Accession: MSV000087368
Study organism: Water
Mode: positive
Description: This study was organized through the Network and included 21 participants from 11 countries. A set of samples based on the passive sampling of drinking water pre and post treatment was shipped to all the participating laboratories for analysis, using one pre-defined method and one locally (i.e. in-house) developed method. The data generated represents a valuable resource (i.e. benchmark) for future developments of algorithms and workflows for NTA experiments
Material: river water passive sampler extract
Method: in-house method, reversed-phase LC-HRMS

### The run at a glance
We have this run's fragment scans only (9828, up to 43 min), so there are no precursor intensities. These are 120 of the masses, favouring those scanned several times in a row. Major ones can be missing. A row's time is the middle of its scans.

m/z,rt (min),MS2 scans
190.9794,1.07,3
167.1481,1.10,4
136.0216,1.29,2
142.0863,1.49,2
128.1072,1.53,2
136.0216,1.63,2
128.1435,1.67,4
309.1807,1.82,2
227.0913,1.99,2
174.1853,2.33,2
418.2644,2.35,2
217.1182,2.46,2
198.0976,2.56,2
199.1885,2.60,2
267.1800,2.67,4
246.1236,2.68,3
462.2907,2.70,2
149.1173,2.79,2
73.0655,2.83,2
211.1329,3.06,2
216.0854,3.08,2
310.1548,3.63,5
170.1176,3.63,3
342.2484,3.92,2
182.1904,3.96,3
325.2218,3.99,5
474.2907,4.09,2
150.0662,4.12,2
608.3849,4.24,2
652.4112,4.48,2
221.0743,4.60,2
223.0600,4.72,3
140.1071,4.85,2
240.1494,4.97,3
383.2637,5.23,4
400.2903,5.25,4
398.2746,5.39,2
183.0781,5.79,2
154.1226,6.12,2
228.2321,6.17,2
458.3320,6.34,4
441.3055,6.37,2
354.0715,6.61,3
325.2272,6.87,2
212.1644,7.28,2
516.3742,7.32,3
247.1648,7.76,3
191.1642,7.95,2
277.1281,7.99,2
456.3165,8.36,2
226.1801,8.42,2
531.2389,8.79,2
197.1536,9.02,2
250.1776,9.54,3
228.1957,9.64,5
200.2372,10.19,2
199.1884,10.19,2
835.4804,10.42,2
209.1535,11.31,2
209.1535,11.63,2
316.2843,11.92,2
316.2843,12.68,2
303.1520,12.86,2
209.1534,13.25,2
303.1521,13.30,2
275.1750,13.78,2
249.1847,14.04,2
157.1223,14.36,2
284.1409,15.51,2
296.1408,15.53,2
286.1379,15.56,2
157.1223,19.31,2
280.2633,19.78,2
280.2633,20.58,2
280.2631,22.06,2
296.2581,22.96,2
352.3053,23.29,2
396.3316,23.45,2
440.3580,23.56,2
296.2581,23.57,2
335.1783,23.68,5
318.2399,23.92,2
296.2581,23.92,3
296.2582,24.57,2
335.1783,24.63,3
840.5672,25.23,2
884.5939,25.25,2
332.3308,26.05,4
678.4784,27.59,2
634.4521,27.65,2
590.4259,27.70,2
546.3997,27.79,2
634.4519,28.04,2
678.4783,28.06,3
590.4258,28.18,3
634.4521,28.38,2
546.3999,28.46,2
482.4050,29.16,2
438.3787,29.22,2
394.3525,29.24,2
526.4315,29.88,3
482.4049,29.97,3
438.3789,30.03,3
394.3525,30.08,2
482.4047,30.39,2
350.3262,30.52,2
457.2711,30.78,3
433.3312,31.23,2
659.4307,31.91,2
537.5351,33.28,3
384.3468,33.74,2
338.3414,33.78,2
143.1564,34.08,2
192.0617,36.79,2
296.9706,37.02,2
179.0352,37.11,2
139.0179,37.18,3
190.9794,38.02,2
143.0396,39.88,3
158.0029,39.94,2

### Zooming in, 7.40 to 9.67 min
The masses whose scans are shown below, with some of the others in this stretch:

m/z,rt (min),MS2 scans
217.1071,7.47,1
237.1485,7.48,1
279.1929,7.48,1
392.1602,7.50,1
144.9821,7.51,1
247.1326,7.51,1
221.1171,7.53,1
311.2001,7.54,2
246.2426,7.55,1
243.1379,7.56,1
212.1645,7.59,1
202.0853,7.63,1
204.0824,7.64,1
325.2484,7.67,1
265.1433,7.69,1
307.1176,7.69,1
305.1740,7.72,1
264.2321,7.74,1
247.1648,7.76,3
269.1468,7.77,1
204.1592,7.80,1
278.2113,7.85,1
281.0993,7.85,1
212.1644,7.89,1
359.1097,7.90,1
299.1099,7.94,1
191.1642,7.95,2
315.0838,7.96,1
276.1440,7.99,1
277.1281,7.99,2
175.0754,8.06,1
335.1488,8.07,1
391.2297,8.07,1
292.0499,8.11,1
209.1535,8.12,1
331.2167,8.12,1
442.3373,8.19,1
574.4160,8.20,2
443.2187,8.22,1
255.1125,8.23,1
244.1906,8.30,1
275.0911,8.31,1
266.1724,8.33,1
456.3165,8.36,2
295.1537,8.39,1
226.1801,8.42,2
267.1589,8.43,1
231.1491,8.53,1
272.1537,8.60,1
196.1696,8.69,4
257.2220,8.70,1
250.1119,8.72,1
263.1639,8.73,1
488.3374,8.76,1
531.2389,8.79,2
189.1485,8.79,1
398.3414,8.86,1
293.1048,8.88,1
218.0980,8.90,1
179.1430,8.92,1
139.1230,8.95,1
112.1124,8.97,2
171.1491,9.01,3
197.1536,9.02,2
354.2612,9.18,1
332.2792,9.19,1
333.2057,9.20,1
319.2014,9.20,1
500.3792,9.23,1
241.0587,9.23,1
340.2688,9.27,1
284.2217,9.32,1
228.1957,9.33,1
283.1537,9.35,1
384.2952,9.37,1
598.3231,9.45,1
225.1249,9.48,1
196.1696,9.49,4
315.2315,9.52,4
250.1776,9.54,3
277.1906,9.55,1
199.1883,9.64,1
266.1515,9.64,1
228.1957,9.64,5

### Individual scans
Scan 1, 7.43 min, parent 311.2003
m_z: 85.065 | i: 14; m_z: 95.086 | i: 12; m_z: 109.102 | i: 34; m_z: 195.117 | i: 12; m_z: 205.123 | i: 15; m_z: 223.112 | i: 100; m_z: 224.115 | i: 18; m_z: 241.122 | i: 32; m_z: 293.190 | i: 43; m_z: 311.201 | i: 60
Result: Likely Cannabinol, CCCCCc1cc(O)c2c(c1)OC(C)(C)c1ccc(C)cc1-2 (C21H26O2, [M+H]+).
Ranked candidates for C21H26O2 [M+H]+: Cannabinol, CCCCCc1cc(O)c2c(c1)OC(C)(C)c1ccc(C)cc1-2: 77% | 6,6,10-trimethyl-3-pentylbenzo[c]chromen-1-ol, CCCCCc1cc(O)c2c(c1)OC(C)(C)c1cccc(C)c1-2: 3% | other: 20%
Assigned peaks: 85.065 C5H9O+ | 95.086 C7H11+ | 109.102 C8H13+ | 195.117 C15H15+ | 205.123 C13H17O2+ | 223.112 C16H15O+ | 241.122 C16H17O2+ | 293.190 C21H25O+ | 311.201 C21H27O2+ (precursor)

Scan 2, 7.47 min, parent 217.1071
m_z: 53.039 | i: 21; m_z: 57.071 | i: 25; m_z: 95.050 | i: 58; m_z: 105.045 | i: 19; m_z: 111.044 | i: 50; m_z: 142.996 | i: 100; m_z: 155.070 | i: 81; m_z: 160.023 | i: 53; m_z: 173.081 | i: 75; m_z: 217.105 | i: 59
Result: By mass alone: 173.081 C8H13O4+, 155.070 C8H11O3+, 111.044 C6H7O2+, 105.045 C6H5N2+.

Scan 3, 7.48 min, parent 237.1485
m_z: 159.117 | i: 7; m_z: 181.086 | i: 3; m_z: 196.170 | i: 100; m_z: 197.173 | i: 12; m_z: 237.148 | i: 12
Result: Best ion formula, uncertain: C14H21O3+. The call may need more than this one scan. Some main peaks are unassigned, so the spectrum may be mixed.

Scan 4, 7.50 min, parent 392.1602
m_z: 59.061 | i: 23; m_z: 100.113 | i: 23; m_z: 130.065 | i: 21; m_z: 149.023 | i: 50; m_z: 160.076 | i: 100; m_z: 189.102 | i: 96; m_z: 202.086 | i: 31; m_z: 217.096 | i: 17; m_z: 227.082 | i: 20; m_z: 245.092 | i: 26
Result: C22H22N3O4+; most likely C22H21N3O4 as [M+H]+. No structure assigned.
Ranked candidates for C22H21N3O4 [M+H]+: N#CCCOc1ccc(C2OC(c3c[nH]c4ccccc34)C(=O)NC2CO)cc1: 34% | other: 66%
Assigned peaks: 59.061 C2H7N2+ | 100.113 C6H14N+ | 130.065 C9H8N+ | 149.023 C8H5O3+ | 160.076 C10H10NO+ | 189.102 C11H13N2O+ | 202.086 C12H12NO2+ | 217.096 C12H13N2O2+ | 227.082 C13H11N2O2+ | 245.092 C13H13N2O3+

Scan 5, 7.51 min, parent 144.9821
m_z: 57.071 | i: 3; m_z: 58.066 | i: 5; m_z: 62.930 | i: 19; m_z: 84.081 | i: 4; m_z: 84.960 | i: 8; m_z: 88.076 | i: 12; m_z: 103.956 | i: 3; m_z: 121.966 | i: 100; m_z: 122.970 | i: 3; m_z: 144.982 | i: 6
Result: Likely iron adduct ion: FeC3H7NO2+. A better scan would help confirm this.

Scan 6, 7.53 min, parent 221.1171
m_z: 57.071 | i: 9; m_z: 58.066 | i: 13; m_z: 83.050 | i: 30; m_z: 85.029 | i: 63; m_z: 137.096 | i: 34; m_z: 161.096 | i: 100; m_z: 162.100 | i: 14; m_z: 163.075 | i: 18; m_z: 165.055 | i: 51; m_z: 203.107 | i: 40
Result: C13H17O3+; most likely C13H16O3 as [M+H]+. No structure assigned.
Assigned peaks: 57.071 C4H9+ | 83.050 C5H7O+ | 85.029 C4H5O2+ | 137.096 C9H13O+ | 161.096 C11H13O+ | 163.075 C10H11O2+ | 165.055 C9H9O3+ | 203.107 C13H15O2+

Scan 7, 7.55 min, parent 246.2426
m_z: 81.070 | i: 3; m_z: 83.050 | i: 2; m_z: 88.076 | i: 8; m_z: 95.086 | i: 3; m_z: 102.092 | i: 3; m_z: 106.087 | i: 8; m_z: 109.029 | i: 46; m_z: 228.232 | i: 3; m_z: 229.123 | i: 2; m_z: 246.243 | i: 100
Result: C14H32NO2+; most likely C14H28O2 as [M+NH4]+. No structure assigned.

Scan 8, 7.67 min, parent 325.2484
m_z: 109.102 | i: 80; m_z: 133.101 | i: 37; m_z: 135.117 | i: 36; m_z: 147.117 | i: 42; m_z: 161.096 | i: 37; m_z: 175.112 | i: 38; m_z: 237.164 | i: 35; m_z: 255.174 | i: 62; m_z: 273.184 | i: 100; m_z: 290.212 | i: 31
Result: Best ion formula, uncertain: C18H33N2O3+. The call may need more than this one scan.
Assigned peaks: 109.102 C8H13+ | 133.101 C10H13+ | 135.117 C10H15+ | 147.117 C11H15+ | 161.096 C11H13O+ | 175.112 C12H15O+ | 290.212 C18H28NO2+

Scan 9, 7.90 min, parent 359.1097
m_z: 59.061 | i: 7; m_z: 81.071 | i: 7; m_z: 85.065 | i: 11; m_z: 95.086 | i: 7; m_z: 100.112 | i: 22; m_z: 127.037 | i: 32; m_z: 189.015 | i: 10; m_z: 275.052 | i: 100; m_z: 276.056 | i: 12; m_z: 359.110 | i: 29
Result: By mass alone: 100.112 C6H14N+.

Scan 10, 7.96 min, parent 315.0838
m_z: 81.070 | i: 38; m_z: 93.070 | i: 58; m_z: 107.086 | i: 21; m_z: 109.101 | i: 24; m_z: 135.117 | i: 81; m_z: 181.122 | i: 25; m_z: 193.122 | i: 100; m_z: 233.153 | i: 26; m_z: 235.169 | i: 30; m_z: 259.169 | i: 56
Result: Ion formula C12H20KO7+; adduct and structure open. Another ion of the same compound would help confirm this.

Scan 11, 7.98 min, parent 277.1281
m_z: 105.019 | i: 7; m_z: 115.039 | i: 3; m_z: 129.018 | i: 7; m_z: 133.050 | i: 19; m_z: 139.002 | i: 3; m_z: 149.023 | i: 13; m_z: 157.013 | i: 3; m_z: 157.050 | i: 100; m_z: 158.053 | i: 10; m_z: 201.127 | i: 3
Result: C12H20O7, seen as [M+H]+. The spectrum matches Triethyl citrate, C(C(=O)OCC)C(O)(CC(=O)OCC)C(=O)OCC (MSI level 2).
Assigned peaks: 105.019 C3H5O4+ | 115.039 C5H7O3+ | 129.018 C5H5O4+ | 133.050 C5H9O4+ | 157.050 C7H9O4+

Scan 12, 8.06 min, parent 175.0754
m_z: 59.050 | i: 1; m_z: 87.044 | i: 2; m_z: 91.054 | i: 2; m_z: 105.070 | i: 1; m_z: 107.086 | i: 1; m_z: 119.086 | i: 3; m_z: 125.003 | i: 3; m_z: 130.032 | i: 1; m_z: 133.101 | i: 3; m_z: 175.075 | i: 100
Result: Best ion formula, uncertain: C11H11O2+. The call may need more than this one scan.
Assigned peaks: 59.050 C3H7O+ | 87.044 C4H7O2+ | 91.054 C7H7+ | 105.070 C8H9+ | 119.086 C9H11+ | 175.075 C11H11O2+ (precursor)

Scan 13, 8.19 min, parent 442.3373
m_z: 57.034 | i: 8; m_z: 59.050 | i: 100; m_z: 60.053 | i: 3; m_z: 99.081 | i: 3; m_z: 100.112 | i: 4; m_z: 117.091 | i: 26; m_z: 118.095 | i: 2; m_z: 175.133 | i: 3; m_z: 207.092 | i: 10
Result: Best ion formula, uncertain: C21H48NO8+. The call may need more than this one scan.
Ranked candidates for C21H44O8 [M+NH4]+: PPG (7), CC(O)COC(C)COC(C)COC(C)COC(C)COC(C)COC(C)CO: 49% | other: 51%
Assigned peaks: 57.034 C3H5O+ | 59.050 C3H7O+ | 117.091 C6H13O2+

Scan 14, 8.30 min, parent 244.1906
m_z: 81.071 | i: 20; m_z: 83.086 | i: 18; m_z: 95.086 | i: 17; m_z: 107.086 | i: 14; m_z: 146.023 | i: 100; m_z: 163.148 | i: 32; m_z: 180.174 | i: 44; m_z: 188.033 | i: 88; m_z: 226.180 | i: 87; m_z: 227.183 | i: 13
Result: C13H26NO3+; most likely C13H25NO3 as [M+H]+. No structure assigned.
Assigned peaks: 81.071 C6H9+ | 83.086 C6H11+ | 95.086 C7H11+ | 107.086 C8H11+ | 163.148 C12H19+ | 180.174 C12H22N+ | 226.180 C13H24NO2+

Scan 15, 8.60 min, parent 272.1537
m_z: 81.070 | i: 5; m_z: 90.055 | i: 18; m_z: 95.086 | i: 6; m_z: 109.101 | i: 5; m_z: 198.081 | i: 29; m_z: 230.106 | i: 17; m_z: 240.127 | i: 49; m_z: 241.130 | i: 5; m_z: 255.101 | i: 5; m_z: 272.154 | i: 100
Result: Likely Methoprotryne, COCCCNc1nc(NC(C)C)nc(SC)n1 or a close isomer (C11H21N5OS, [M+H]+). Class: Triazines.
Ranked candidates for C11H21N5OS [M+H]+: Methoprotryne, COCCCNc1nc(NC(C)C)nc(SC)n1: 49% | other: 51%
Assigned peaks: 81.070 C6H9+ | 95.086 C7H11+ | 109.101 C8H13+ | 198.081 C7H12N5S+ | 230.106 C8H16N5OS+ | 240.127 C10H18N5S+ | 272.154 C11H22N5OS+ (precursor)

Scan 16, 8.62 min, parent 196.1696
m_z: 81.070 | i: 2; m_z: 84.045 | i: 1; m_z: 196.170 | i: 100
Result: Ion formula C12H22NO+; adduct and structure open.
Ranked candidates for C12H21NO [M+H]+: N-prop-2-ynylnonanamide, C#CCNC(=O)CCCCCCCC: 7% | CCCCCC=CCC1CCC(=O)N1 (in silico): 3% | other: 90%
Assigned peaks: 81.070 C6H9+ | 84.045 C4H6NO+ | 196.170 C12H22NO+ (precursor)

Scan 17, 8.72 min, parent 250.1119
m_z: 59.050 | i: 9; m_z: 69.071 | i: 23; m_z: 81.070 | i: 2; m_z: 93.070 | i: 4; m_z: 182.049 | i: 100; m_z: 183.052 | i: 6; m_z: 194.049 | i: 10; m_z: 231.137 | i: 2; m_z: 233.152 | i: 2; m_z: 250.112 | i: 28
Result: Tentatively N-(3-methylbut-2-enyl)-2-methylsulfanyl-7H-purin-6-amine, CSc1nc(NCC=C(C)C)c2[nH]cnc2n1 (C11H15N5S, [M+H]+).
Ranked candidates for C11H15N5S [M+H]+: N-(3-methylbut-2-enyl)-2-methylsulfanyl-7H-purin-6-amine, CSc1nc(NCC=C(C)C)c2[nH]cnc2n1: 58% | other: 42%
Assigned peaks: 69.071 C5H9+ | 182.049 C6H8N5S+ | 194.049 C7H8N5S+ | 250.112 C11H16N5S+ (precursor)

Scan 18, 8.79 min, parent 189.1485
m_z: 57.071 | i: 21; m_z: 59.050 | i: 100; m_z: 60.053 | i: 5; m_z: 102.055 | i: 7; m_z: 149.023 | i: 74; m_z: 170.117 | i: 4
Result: Best ion formula, uncertain: C10H21O3+. The call may need more than this one scan.
Assigned peaks: 57.071 C4H9+ | 59.050 C3H7O+

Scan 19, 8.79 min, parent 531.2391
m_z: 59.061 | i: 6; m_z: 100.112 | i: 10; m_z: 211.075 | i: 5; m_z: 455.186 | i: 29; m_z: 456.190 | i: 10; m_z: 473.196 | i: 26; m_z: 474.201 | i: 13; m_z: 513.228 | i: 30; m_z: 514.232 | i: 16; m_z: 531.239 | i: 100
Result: C33H31N4O3+; most likely C33H30N4O3 as [M+H]+. No structure assigned. Class: Benzimidazoles.
Ranked candidates for C33H30N4O3 [M+H]+: CCC(O)c1nc2c(C)cc(-c3nc4ccccc4n3C)cc2n1Cc1ccc(-c2ccccc2C(=O)O)cc1 (in silico): 7% | Cc1cc(-c2nc3ccccc3n2C)cc2c1nc(C(C)(C)O)n2Cc1ccc(-c2ccccc2C(=O)O)cc1 (in silico): 4% | other: 89%
Assigned peaks: 59.061 C2H7N2+ | 100.112 C6H14N+ | 211.075 C14H11O2+ | 455.186 C30H23N4O+ | 473.196 C30H25N4O2+ | 513.228 C33H29N4O2+ | 531.239 C33H31N4O3+ (precursor)

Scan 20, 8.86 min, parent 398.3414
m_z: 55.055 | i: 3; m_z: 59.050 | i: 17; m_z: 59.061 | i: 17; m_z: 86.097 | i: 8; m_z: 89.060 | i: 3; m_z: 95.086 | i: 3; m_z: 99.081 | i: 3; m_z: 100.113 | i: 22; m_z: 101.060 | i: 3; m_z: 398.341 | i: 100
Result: By mass alone: 101.060 C5H9O2+, 100.113 C6H14N+, 99.081 C6H11O+, 95.086 C7H11+.

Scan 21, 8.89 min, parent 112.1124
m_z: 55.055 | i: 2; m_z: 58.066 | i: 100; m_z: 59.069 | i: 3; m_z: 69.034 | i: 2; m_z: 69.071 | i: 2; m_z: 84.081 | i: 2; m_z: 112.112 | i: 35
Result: Best ion formula, uncertain: C7H14N+. The call may need more than this one scan.
Ranked candidates for C7H14N [M]+: 1,1-dimethyl-3,6-dihydro-2H-pyridin-1-ium, C[N+]1(C)CC=CCC1: 22% | other: 78%
Assigned peaks: 58.066 C3H8N+ | 112.112 C7H14N+ (precursor)

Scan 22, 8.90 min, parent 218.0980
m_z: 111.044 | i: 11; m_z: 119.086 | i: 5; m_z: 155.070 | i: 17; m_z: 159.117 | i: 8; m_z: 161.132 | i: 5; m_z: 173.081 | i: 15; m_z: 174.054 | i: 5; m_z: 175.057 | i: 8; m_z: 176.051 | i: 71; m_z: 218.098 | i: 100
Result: Precursor loses C3H6 to 176.051. By mass alone: 159.117 C12H15+, 119.086 C9H11+.

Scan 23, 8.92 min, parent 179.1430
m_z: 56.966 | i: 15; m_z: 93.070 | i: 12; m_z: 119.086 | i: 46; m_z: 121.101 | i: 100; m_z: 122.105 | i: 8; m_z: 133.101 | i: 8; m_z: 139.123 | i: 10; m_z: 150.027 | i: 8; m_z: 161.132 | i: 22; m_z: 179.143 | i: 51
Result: C12H19O+; most likely C12H18O as [M+H]+. No structure assigned.
Assigned peaks: 93.070 C7H9+ | 119.086 C9H11+ | 121.101 C9H13+ | 133.101 C10H13+ | 161.132 C12H17+ | 179.143 C12H19O+ (precursor)

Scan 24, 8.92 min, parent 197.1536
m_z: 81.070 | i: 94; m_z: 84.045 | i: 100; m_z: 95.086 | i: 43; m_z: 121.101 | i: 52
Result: Ion formula C12H21O2+; adduct and structure open.
Assigned peaks: 81.070 C6H9+ | 95.086 C7H11+ | 121.101 C9H13+

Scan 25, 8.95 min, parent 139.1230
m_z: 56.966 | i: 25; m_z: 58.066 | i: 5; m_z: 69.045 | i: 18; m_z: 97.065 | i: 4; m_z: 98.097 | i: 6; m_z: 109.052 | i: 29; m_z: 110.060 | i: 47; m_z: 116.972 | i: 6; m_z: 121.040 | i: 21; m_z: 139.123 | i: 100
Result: Best ion formula, uncertain: C8H15N2+. The call may need more than this one scan.

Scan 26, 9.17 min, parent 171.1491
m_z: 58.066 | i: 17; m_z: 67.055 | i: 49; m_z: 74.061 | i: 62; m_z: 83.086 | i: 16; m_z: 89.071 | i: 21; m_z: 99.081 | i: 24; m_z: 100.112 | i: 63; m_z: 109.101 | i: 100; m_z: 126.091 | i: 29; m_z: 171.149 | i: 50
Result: C9H19N2O+; most likely C9H18N2O as [M+H]+. No structure assigned.
Assigned peaks: 58.066 C3H8N+ | 67.055 C5H7+ | 74.061 C3H8NO+ | 83.086 C6H11+ | 89.071 C3H9N2O+ | 99.081 C6H11O+ | 100.112 C6H14N+ | 109.101 C8H13+ | 126.091 C7H12NO+ | 171.149 C9H19N2O+ (precursor)

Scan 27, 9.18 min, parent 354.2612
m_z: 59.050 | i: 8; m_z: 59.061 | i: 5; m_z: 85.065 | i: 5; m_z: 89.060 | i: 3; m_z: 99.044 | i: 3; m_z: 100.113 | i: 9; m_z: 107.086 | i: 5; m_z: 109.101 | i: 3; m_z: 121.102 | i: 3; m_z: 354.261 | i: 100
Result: Best ion formula, uncertain: C18H37NNaO4+. Another ion of the same compound would help confirm this.
Assigned peaks: 59.050 C3H7O+ | 85.065 C5H9O+ | 99.044 C5H7O2+ | 100.113 C6H14N+ | 107.086 C8H11+ | 109.101 C8H13+ | 121.102 C9H13+ | 354.261 C18H37NNaO4+ (precursor)

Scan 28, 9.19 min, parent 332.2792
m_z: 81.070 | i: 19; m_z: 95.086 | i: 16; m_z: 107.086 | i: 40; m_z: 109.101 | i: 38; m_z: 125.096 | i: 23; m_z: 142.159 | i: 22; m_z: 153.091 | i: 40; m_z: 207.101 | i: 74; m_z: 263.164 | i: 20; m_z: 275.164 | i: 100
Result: Best ion formula, uncertain: C18H38NO4+.
Assigned peaks: 81.070 C6H9+ | 95.086 C7H11+ | 107.086 C8H11+ | 109.101 C8H13+ | 125.096 C8H13O+ | 153.091 C9H13O2+

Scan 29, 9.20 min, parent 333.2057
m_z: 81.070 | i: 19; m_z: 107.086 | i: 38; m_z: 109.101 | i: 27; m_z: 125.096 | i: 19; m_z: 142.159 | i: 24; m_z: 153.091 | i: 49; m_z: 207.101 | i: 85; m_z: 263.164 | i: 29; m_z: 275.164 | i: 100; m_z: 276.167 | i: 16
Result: [M+H]+ of C20H28O4; a weak lead is Cannabichromanon, CCCCCc1cc(O)c2c(c1)OC(C)(C)C(CCC(C)=O)C2=O or something close to it. Class: Benzopyrans.
Ranked candidates for C20H28O4 [M+H]+: Cannabichromanon, CCCCCc1cc(O)c2c(c1)OC(C)(C)C(CCC(C)=O)C2=O: 45% | other: 55%
Assigned peaks: 81.070 C6H9+ | 107.086 C8H11+ | 109.101 C8H13+ | 125.096 C8H13O+ | 153.091 C9H13O2+ | 207.101 C12H15O3+ | 263.164 C16H23O3+ | 275.164 C17H23O3+

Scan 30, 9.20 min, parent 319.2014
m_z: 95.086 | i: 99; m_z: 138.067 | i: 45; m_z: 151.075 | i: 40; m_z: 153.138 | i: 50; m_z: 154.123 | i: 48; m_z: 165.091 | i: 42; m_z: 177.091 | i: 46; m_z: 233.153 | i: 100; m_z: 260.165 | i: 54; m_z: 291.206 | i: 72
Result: Tentatively COc1ccc(C(C#N)(CCCN(C)C=O)C(C)C)cc1OC (C18H26N2O3, [M+H]+).
Ranked candidates for C18H26N2O3 [M+H]+: COc1ccc(C(C#N)(CCCN(C)C=O)C(C)C)cc1OC: 66% | other: 34%
Assigned peaks: 95.086 C7H11+ | 138.067 C8H10O2+• | 151.075 C9H11O2+ | 153.138 C9H17N2+ | 154.123 C9H16NO+ | 165.091 C10H13O2+ | 177.091 C11H13O2+ | 233.153 C15H21O2+ | 260.165 C16H22NO2+ | 291.206 C17H27N2O2+

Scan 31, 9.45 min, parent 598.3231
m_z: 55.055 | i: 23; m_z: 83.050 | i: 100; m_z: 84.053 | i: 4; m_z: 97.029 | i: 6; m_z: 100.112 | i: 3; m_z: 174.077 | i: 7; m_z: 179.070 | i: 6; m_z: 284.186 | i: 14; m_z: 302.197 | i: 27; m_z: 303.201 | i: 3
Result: By mass alone: 174.077 C8H8N5+, 97.029 C5H5O2+.

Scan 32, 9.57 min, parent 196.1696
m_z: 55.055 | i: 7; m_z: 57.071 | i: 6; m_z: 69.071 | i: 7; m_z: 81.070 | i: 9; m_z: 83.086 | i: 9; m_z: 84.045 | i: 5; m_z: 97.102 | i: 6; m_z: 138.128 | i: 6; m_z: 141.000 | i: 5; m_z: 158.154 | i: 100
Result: Ion formula C12H22NO+; adduct and structure open.
Assigned peaks: 55.055 C4H7+ | 57.071 C4H9+ | 69.071 C5H9+ | 81.070 C6H9+ | 83.086 C6H11+ | 84.045 C4H6NO+ | 97.102 C7H13+ | 138.128 C9H16N+ | 158.154 C9H20NO+

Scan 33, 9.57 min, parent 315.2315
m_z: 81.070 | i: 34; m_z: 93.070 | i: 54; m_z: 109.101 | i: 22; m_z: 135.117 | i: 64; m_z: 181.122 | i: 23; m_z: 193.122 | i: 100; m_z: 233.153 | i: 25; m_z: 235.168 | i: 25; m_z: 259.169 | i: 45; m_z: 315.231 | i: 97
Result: C21H31O2+; most likely C21H30O2 as [M+H]+. No structure assigned.
Ranked candidates for C21H30O2 [M+H]+: delta9-Tetrahydrocannabinol, CCCCCc1cc(O)c2c(c1)OC(C)(C)C1CCC(C)=CC21: 21% | Cannabidiol, C=C(C)C1CCC(C)=CC1c1c(O)cc(CCCCC)cc1O: 19% | Isotetrahydrocannabinol, C=C(C)C1CCC2(C)CC1c1c(O)cc(CCCCC)cc1O2: 4% | C=C(C)C1CCC=C(C)C1c1c(O)cc(CCCCC)cc1O: 4% | CC=CC1CCC(C)=CC1c1c(O)cc(CCCCC)cc1O: 4% | other: 48%
Assigned peaks: 81.070 C6H9+ | 93.070 C7H9+ | 109.101 C8H13+ | 135.117 C10H15+ | 181.122 C11H17O2+ | 193.122 C12H17O2+ | 233.153 C15H21O2+ | 235.168 C15H23O2+ | 259.169 C17H23O2+ | 315.231 C21H31O2+ (precursor)

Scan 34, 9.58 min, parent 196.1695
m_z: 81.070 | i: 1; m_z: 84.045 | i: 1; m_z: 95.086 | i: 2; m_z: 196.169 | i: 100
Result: Ion formula C12H22NO+; adduct and structure open.
Assigned peaks: 81.070 C6H9+ | 84.045 C4H6NO+ | 95.086 C7H11+ | 196.169 C12H22NO+ (precursor)

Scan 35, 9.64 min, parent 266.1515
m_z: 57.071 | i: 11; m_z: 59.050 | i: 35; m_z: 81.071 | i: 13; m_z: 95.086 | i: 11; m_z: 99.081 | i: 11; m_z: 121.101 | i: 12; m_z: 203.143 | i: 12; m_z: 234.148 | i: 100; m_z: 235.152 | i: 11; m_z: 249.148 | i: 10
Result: Ion formula C13H25KNO2+; adduct and structure open. Another ion of the same compound would help confirm this. Some main peaks are unassigned, so the spectrum may be mixed.

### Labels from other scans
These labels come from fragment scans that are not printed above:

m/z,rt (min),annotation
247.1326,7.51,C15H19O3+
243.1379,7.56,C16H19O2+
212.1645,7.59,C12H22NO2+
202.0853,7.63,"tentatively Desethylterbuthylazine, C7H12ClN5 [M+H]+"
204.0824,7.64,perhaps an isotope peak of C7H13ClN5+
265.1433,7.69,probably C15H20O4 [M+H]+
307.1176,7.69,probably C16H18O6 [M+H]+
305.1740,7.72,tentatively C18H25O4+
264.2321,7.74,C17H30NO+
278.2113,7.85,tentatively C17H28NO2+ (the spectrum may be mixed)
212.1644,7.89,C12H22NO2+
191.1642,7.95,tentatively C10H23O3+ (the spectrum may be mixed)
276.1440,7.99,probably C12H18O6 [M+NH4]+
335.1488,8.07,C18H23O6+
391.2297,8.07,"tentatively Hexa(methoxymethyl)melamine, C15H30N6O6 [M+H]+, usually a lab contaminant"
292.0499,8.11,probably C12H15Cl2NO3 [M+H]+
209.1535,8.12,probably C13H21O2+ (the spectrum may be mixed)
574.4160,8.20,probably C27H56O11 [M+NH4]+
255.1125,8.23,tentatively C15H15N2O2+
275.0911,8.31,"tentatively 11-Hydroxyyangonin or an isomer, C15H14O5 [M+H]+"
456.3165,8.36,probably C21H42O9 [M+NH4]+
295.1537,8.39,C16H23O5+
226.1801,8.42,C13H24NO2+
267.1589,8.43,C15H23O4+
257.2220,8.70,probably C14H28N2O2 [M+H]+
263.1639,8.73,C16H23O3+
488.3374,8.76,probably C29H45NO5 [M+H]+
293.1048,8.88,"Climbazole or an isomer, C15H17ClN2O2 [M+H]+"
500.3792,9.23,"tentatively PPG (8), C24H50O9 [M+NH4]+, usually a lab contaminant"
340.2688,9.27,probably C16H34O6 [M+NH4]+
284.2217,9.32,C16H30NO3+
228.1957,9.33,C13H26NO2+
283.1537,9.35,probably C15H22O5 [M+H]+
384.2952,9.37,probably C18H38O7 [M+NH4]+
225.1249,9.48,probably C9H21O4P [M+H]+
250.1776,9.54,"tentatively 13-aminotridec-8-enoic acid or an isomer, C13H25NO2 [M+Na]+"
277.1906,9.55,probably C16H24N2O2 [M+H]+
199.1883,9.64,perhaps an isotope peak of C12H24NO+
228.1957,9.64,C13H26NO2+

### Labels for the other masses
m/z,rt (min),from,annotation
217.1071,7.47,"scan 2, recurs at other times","unlabelled (perhaps background, or a peak's tail)"
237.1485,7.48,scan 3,tentatively C14H21O3+ (the spectrum may be mixed)
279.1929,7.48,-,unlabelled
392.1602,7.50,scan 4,probably C22H21N3O4 [M+H]+
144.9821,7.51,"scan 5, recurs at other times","probably an iron adduct ion (perhaps background, or a peak's tail)"
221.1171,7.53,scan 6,probably C13H16O3 [M+H]+
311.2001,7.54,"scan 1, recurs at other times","likely Cannabinol, C21H26O2 [M+H]+ (perhaps background, or a peak's tail)"
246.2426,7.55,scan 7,probably C14H28O2 [M+NH4]+
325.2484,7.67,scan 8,tentatively C18H33N2O3+
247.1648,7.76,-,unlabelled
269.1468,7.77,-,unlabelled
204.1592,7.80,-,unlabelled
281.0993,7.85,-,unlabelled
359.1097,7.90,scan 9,unlabelled
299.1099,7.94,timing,"probably [M+Na]+ of the molecule that gives 277.1281 (putatively Triethyl citrate), usually a lab contaminant"
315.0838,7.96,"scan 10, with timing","probably [M+K]+ of the molecule that gives 277.1281 (putatively Triethyl citrate), usually a lab contaminant"
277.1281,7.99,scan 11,"putatively Triethyl citrate, C12H20O7 [M+H]+, usually a lab contaminant"
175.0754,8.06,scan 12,tentatively C11H11O2+
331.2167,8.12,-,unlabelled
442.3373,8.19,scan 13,tentatively C21H48NO8+
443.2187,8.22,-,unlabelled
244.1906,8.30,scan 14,probably C13H25NO3 [M+H]+
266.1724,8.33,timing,probably [M+Na]+ of the molecule that gives 244.1906 (C13H25NO3)
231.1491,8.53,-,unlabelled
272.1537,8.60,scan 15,"likely Methoprotryne or an isomer, C11H21N5OS [M+H]+"
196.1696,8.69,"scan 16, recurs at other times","C12H22NO+ (perhaps background, or a peak's tail)"
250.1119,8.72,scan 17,"tentatively N-(3-methylbut-2-enyl)-2-methylsulfanyl-7H-purin-6-amine, C11H15N5S [M+H]+"
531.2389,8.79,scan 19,probably C33H30N4O3 [M+H]+
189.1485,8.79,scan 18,tentatively C10H21O3+
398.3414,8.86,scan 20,unlabelled
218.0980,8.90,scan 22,unlabelled
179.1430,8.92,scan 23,probably C12H18O [M+H]+
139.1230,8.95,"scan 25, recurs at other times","tentatively C8H15N2+ (perhaps background, or a peak's tail)"
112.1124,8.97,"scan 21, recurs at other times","tentatively C7H14N+ (perhaps background, or a peak's tail)"
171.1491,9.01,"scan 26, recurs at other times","probably C9H18N2O [M+H]+ (perhaps background, or a peak's tail)"
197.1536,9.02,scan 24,C12H21O2+
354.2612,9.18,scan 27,tentatively C18H37NNaO4+
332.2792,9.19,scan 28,tentatively C18H38NO4+
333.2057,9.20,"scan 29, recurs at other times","tentatively Cannabichromanon or an isomer, C20H28O4 [M+H]+ (perhaps background, or a peak's tail)"
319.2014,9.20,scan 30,"tentatively COc1ccc(C(C#N)(CCCN(C)C=O)C(C)C)cc1OC, C18H26N2O3 [M+H]+"
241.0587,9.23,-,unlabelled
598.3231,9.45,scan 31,unlabelled
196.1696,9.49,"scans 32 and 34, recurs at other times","C12H22NO+ (perhaps background, or a peak's tail)"
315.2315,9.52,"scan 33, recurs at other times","probably C21H30O2 [M+H]+ (perhaps background, or a peak's tail)"
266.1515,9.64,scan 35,probably C13H25KNO2+ (the spectrum may be mixed)

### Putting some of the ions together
- At 7.99 min, 3 masses probably come from one molecule, putatively Triethyl citrate (C12H20O7), usually a lab contaminant: 277.1281 [M+H]+, 299.1099 [M+Na]+ and 315.0838 [M+K]+.
- At 8.30 min, 2 masses probably come from one molecule, C13H25NO3: 244.1906 [M+H]+ and 266.1724 [M+Na]+.